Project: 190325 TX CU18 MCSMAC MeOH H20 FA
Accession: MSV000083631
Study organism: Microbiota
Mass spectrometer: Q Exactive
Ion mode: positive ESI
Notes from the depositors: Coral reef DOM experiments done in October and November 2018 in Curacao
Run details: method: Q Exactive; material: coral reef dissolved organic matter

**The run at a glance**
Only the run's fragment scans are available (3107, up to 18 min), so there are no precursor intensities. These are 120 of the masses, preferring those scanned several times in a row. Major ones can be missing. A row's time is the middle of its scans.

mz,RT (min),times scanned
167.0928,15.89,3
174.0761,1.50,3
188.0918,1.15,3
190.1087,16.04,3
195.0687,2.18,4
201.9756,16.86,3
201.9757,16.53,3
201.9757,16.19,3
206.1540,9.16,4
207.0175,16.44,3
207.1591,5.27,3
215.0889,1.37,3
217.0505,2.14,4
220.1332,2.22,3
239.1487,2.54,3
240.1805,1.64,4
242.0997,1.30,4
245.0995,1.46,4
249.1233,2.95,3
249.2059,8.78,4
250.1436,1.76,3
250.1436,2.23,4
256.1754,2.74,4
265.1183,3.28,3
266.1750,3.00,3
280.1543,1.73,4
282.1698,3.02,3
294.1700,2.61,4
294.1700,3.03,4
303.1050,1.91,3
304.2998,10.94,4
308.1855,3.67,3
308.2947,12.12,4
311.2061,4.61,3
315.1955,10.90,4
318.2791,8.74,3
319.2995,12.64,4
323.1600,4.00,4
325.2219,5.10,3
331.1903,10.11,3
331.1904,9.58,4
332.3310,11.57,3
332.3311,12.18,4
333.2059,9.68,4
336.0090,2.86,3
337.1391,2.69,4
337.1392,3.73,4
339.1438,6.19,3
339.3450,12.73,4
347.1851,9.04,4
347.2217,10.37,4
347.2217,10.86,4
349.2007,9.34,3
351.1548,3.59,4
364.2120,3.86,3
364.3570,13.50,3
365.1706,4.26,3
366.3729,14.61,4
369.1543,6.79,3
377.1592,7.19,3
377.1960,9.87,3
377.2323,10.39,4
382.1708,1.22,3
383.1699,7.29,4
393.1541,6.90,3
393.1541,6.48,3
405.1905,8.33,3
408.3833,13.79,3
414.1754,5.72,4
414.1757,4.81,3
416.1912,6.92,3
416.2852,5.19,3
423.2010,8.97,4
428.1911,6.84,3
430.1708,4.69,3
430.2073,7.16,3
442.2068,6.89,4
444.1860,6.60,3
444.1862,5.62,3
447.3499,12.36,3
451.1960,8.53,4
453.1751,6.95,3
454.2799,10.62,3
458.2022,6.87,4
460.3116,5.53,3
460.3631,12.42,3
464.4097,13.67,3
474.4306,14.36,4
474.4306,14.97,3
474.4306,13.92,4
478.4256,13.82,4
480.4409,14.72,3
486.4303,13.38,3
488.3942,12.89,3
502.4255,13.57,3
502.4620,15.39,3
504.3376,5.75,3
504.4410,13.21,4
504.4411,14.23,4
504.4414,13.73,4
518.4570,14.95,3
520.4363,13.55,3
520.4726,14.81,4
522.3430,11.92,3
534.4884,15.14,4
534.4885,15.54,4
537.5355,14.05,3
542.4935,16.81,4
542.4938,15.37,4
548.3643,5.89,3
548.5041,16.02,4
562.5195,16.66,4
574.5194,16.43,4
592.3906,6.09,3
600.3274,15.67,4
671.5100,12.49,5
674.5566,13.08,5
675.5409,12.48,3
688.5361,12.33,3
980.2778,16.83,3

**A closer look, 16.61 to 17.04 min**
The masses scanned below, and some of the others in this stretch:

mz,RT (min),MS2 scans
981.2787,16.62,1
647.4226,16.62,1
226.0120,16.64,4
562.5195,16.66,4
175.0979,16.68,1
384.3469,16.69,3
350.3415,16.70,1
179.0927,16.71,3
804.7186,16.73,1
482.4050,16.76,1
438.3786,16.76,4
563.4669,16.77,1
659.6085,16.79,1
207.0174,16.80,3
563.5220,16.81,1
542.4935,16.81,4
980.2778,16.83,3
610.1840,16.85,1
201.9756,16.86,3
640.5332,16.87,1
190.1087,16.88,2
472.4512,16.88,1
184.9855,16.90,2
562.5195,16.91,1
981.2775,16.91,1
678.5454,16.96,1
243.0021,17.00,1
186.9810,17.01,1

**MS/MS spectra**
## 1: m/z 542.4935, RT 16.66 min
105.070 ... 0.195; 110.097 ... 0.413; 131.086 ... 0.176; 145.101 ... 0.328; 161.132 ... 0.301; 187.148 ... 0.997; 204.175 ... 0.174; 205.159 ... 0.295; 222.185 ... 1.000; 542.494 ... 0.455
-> Ranked ion formulas (unconfirmed): C36H64NO2+ 0.92. The first would be C36H63NO2 as [M+H]+. Assuming C36H64NO2+: fragment formulas: 222.185 C14H24NO+, 205.159 C14H21O+, 204.175 C14H22N+, 187.148 C14H19+, 161.132 C12H17+, 145.101 C11H13+, 131.086 C10H11+, 110.097 C7H12N+, 105.070 C8H9+.

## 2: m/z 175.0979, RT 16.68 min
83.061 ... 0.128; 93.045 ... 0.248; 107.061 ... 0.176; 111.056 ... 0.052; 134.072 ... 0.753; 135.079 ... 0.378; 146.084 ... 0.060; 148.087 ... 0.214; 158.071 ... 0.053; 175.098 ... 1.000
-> Ion formula C9H11N4+; adduct and structure open.
Annotated peaks:
m/z 175.098 precursor
m/z 158.071 C9H8N3+ loss of NH3
m/z 148.087 C8H10N3+ loss of HCN
m/z 135.079 C7H9N3+•
m/z 134.072 C7H8N3+ loss of C2H3N
m/z 107.061 C6H7N2+ loss of C3H4N2
m/z 93.045 C5H5N2+ loss of C4H6N2
m/z 83.061 C4H7N2+ loss of C5H4N2

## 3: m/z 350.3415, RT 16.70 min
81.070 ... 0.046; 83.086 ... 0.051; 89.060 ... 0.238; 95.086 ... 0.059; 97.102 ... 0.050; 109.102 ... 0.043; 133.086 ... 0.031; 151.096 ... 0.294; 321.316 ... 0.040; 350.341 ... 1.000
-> Ion formula C23H44NO+; adduct and structure open.

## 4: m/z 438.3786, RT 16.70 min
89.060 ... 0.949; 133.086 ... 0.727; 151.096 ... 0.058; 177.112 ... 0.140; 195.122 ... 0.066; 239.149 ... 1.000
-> C23H52NO6+; most likely C23H48O6 as [M+NH4]+. No structure assigned. Class: Organooxygen compounds.
Possible structures for C23H48O6 [M+NH4]+ (probability):
2-[2-[2-[2-(2-tridecoxyethoxy)ethoxy]ethoxy]ethoxy]ethanol, CCCCCCCCCCCCCOCCOCCOCCOCCOCCO, p=0.20
CCCCCCCCCCCC(C)OCCOCCOCCOCCOCCO (in silico), p=0.11
not listed, p=0.69
Annotated peaks:
m/z 239.149 C10H23O6+
m/z 195.122 C8H19O5+
m/z 151.096 C6H15O4+

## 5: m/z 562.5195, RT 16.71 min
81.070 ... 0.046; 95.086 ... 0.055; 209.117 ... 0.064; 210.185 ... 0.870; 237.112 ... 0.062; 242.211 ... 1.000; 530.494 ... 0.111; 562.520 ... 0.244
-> Best ion formula, uncertain: C36H68NO3+.
Annotated peaks:
m/z 562.520 precursor
m/z 530.494 C35H64NO2+ loss of CH4O
m/z 242.211 C14H28NO2+
m/z 210.185 C13H24NO+
m/z 209.117 C12H17O3+
m/z 95.086 C7H11+
m/z 81.070 C6H9+

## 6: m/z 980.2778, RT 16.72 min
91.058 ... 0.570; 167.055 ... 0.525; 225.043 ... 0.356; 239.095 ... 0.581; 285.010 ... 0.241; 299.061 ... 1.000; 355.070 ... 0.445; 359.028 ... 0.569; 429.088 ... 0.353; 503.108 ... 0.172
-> Reads as siloxane background ion.

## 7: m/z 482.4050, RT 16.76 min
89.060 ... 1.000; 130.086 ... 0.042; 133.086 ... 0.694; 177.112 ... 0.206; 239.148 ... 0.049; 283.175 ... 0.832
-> C25H56NO7+; most likely C25H52O7 as [M+NH4]+. No structure assigned.
Possible structures for C25H52O7 [M+NH4]+ (probability):
CCCCCCCCCCCCCOCCOCCOCCOCCOCCOCCO, p=0.28
CCCCCCCCCCCC(C)OCCOCCOCCOCCOCCOCCO (in silico), p=0.06
not listed, p=0.66

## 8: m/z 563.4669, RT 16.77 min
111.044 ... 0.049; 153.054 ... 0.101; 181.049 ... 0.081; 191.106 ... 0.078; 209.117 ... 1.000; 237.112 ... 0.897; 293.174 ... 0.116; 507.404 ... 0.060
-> C35H63O5+; most likely C35H62O5 as [M+H]+. No structure assigned.
Annotated peaks:
m/z 237.112 C13H17O4+
m/z 209.117 C12H17O3+
m/z 191.106 C12H15O2+
m/z 181.049 C9H9O4+
m/z 153.054 C8H9O3+
m/z 111.044 C6H7O2+

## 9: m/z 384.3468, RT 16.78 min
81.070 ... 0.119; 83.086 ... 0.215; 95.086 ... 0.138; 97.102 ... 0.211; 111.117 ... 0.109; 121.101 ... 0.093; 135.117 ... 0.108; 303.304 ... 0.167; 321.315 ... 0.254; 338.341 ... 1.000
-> Ion formula C23H46NO3+; adduct and structure open.

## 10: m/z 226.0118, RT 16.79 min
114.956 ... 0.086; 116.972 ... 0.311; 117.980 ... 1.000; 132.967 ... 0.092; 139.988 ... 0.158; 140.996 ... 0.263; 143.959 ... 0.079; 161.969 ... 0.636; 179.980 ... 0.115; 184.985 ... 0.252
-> Reads as inorganic or metal-containing ion.

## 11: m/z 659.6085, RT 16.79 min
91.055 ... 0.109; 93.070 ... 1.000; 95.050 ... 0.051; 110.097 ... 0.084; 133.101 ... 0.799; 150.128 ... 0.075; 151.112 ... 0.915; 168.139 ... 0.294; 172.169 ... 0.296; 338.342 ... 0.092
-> Ranked ion formulas (unconfirmed): C42H79N2O3+ 0.75. The first would be C42H78N2O3 as [M+H]+. Assuming C42H79N2O3+: peaks explained: 338.342 C22H44NO+, 172.169 C10H22NO+, 168.139 C10H18NO+, 151.112 C10H15O+, 150.128 C10H16N+, 133.101 C10H13+, 110.097 C7H12N+, 95.050 C6H7O+, 93.070 C7H9+, 91.055 C7H7+.

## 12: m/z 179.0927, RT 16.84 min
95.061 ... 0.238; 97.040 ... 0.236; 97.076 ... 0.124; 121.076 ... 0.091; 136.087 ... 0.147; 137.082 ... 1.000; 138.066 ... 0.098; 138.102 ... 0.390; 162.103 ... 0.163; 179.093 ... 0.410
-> Ion formula C8H11N4O+; adduct and structure open.
Annotated peaks:
m/z 179.093 precursor
m/z 138.066 C6H8N3O+ loss of C2H3N
m/z 137.082 C6H9N4+ loss of C2H2O
m/z 136.087 C7H10N3+ loss of HNCO
m/z 121.076 C7H9N2+ loss of CH2N2O
m/z 97.076 C5H9N2+ loss of C3H2N2O
m/z 97.040 C4H5N2O+ loss of C4H6N2
m/z 95.061 C5H7N2+ loss of C3H4N2O

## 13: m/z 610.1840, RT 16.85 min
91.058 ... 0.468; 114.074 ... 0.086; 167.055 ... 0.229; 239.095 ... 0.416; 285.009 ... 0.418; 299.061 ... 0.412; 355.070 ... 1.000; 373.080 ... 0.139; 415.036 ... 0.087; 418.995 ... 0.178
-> Reads as siloxane background ion.

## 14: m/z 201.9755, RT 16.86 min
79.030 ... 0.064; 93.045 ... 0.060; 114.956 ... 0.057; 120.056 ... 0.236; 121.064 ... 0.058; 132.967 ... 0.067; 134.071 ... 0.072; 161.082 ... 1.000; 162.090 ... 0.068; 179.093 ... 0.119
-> Unknown.

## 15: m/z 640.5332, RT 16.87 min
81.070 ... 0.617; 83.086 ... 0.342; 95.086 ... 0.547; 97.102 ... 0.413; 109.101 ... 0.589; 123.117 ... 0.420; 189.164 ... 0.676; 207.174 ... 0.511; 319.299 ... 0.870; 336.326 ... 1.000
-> By mass alone: 123.117 C9H15+, 109.101 C8H13+, 97.102 C7H13+, 95.086 C7H11+, 83.086 C6H11+, 81.070 C6H9+.

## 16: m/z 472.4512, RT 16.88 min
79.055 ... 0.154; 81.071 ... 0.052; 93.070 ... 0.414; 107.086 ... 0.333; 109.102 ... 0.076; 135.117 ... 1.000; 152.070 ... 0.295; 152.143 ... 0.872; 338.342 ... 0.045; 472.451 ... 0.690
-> Best ion formula, uncertain: C32H58NO+.
Possible structures for C32H57NO [M+H]+ (probability):
CCN(CC)CC1=C2CC(O)CCC2(C)C2CCC3(C)C(C(C)CCCC(C)C)CCC3C2C1, p=0.18
CCCCCNOC1CCC2(C)C(=CCC3C2CCC2(C)C(C(C)CCCC(C)C)CCC32)C1, p=0.13
CCC(N)(CC)C1=C2CC(O)CCC2(C)C2CCC3(C)C(C(C)CCCC(C)C)CCC3C2C1, p=0.10
CC(C)CCCC(C)C1CCC2C3CCC4=CC(NCCCCCO)CCC4(C)C3CCC12C, p=0.06
CCCCCNC1(O)CCC2(C)C(=CCC3C2CCC2(C)C(C(C)CCCC(C)C)CCC32)C1, p=0.06
not listed, p=0.47
Annotated peaks:
m/z 472.451 precursor
m/z 338.342 C22H44NO+
m/z 152.143 C10H18N+
m/z 135.117 C10H15+
m/z 109.102 C8H13+
m/z 107.086 C8H11+
m/z 93.070 C7H9+
m/z 81.071 C6H9+
m/z 79.055 C6H7+

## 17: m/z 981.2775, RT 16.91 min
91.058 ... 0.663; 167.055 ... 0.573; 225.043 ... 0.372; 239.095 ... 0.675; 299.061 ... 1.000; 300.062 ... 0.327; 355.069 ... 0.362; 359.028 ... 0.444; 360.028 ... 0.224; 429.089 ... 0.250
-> Reads as siloxane background ion.

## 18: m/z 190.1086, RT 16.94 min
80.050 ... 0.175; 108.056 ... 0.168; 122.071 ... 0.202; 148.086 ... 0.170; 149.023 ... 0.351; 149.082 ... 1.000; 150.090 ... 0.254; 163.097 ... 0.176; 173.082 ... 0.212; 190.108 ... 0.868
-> Ion formula C9H12N5+; adduct and structure open.
Annotated peaks:
m/z 190.108 precursor
m/z 173.082 C9H9N4+ loss of NH3
m/z 163.097 C8H11N4+ loss of HCN
m/z 150.090 C7H10N4+•
m/z 149.082 C7H9N4+ loss of C2H3N
m/z 148.086 C8H10N3+ loss of CH2N2
m/z 122.071 C6H8N3+ loss of C3H4N2
m/z 108.056 C5H6N3+ loss of C4H6N2
m/z 80.050 C5H6N+

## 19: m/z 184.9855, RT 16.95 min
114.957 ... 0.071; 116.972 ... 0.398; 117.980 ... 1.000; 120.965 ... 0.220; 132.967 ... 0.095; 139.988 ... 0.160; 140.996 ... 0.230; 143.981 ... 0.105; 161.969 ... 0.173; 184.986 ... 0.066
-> Reads as inorganic or metal-containing ion.

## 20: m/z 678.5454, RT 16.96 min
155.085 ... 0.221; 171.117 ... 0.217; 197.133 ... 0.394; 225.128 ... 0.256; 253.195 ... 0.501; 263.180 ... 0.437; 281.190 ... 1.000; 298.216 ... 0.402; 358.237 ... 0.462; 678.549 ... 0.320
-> By mass alone: 171.117 C13H15+, 155.085 C12H11+.

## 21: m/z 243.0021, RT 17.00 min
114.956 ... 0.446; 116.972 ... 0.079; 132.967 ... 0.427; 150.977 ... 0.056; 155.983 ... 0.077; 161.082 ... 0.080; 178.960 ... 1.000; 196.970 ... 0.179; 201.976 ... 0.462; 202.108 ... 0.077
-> Reads as inorganic or metal-containing ion.

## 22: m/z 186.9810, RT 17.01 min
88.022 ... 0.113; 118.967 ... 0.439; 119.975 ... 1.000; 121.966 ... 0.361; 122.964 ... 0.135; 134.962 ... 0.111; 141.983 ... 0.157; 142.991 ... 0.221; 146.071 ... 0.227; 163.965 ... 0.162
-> Reads as inorganic or metal-containing ion.

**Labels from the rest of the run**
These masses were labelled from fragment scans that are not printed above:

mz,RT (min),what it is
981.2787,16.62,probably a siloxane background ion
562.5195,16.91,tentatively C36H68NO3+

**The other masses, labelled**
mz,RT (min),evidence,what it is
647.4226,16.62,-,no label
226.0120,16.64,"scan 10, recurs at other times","probably an inorganic or metal-containing ion (perhaps background, or a peak's tail)"
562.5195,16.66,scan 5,tentatively C36H68NO3+
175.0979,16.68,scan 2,C9H11N4+
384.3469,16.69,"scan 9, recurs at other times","probably C23H46NO3+ (perhaps background, or a peak's tail)"
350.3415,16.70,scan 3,probably C23H44NO+
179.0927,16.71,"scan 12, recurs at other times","C8H11N4O+ (perhaps background, or a peak's tail)"
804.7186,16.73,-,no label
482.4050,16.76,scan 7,probably C25H52O7 [M+NH4]+
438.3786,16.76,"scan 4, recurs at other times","probably C23H48O6 [M+NH4]+ (perhaps background, or a peak's tail)"
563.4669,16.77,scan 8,probably C35H62O5 [M+H]+
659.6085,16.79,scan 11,no label
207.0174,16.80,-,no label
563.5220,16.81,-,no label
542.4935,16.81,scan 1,no label
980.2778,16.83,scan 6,probably a siloxane background ion
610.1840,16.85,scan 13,probably a siloxane background ion
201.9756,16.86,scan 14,no label
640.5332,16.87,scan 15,no label
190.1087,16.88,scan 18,C9H12N5+
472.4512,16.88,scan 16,tentatively C32H58NO+
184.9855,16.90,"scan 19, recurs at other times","probably an inorganic or metal-containing ion (perhaps background, or a peak's tail)"
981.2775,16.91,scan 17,probably a siloxane background ion
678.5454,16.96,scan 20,no label
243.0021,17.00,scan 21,probably an inorganic or metal-containing ion
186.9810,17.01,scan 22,probably an inorganic or metal-containing ion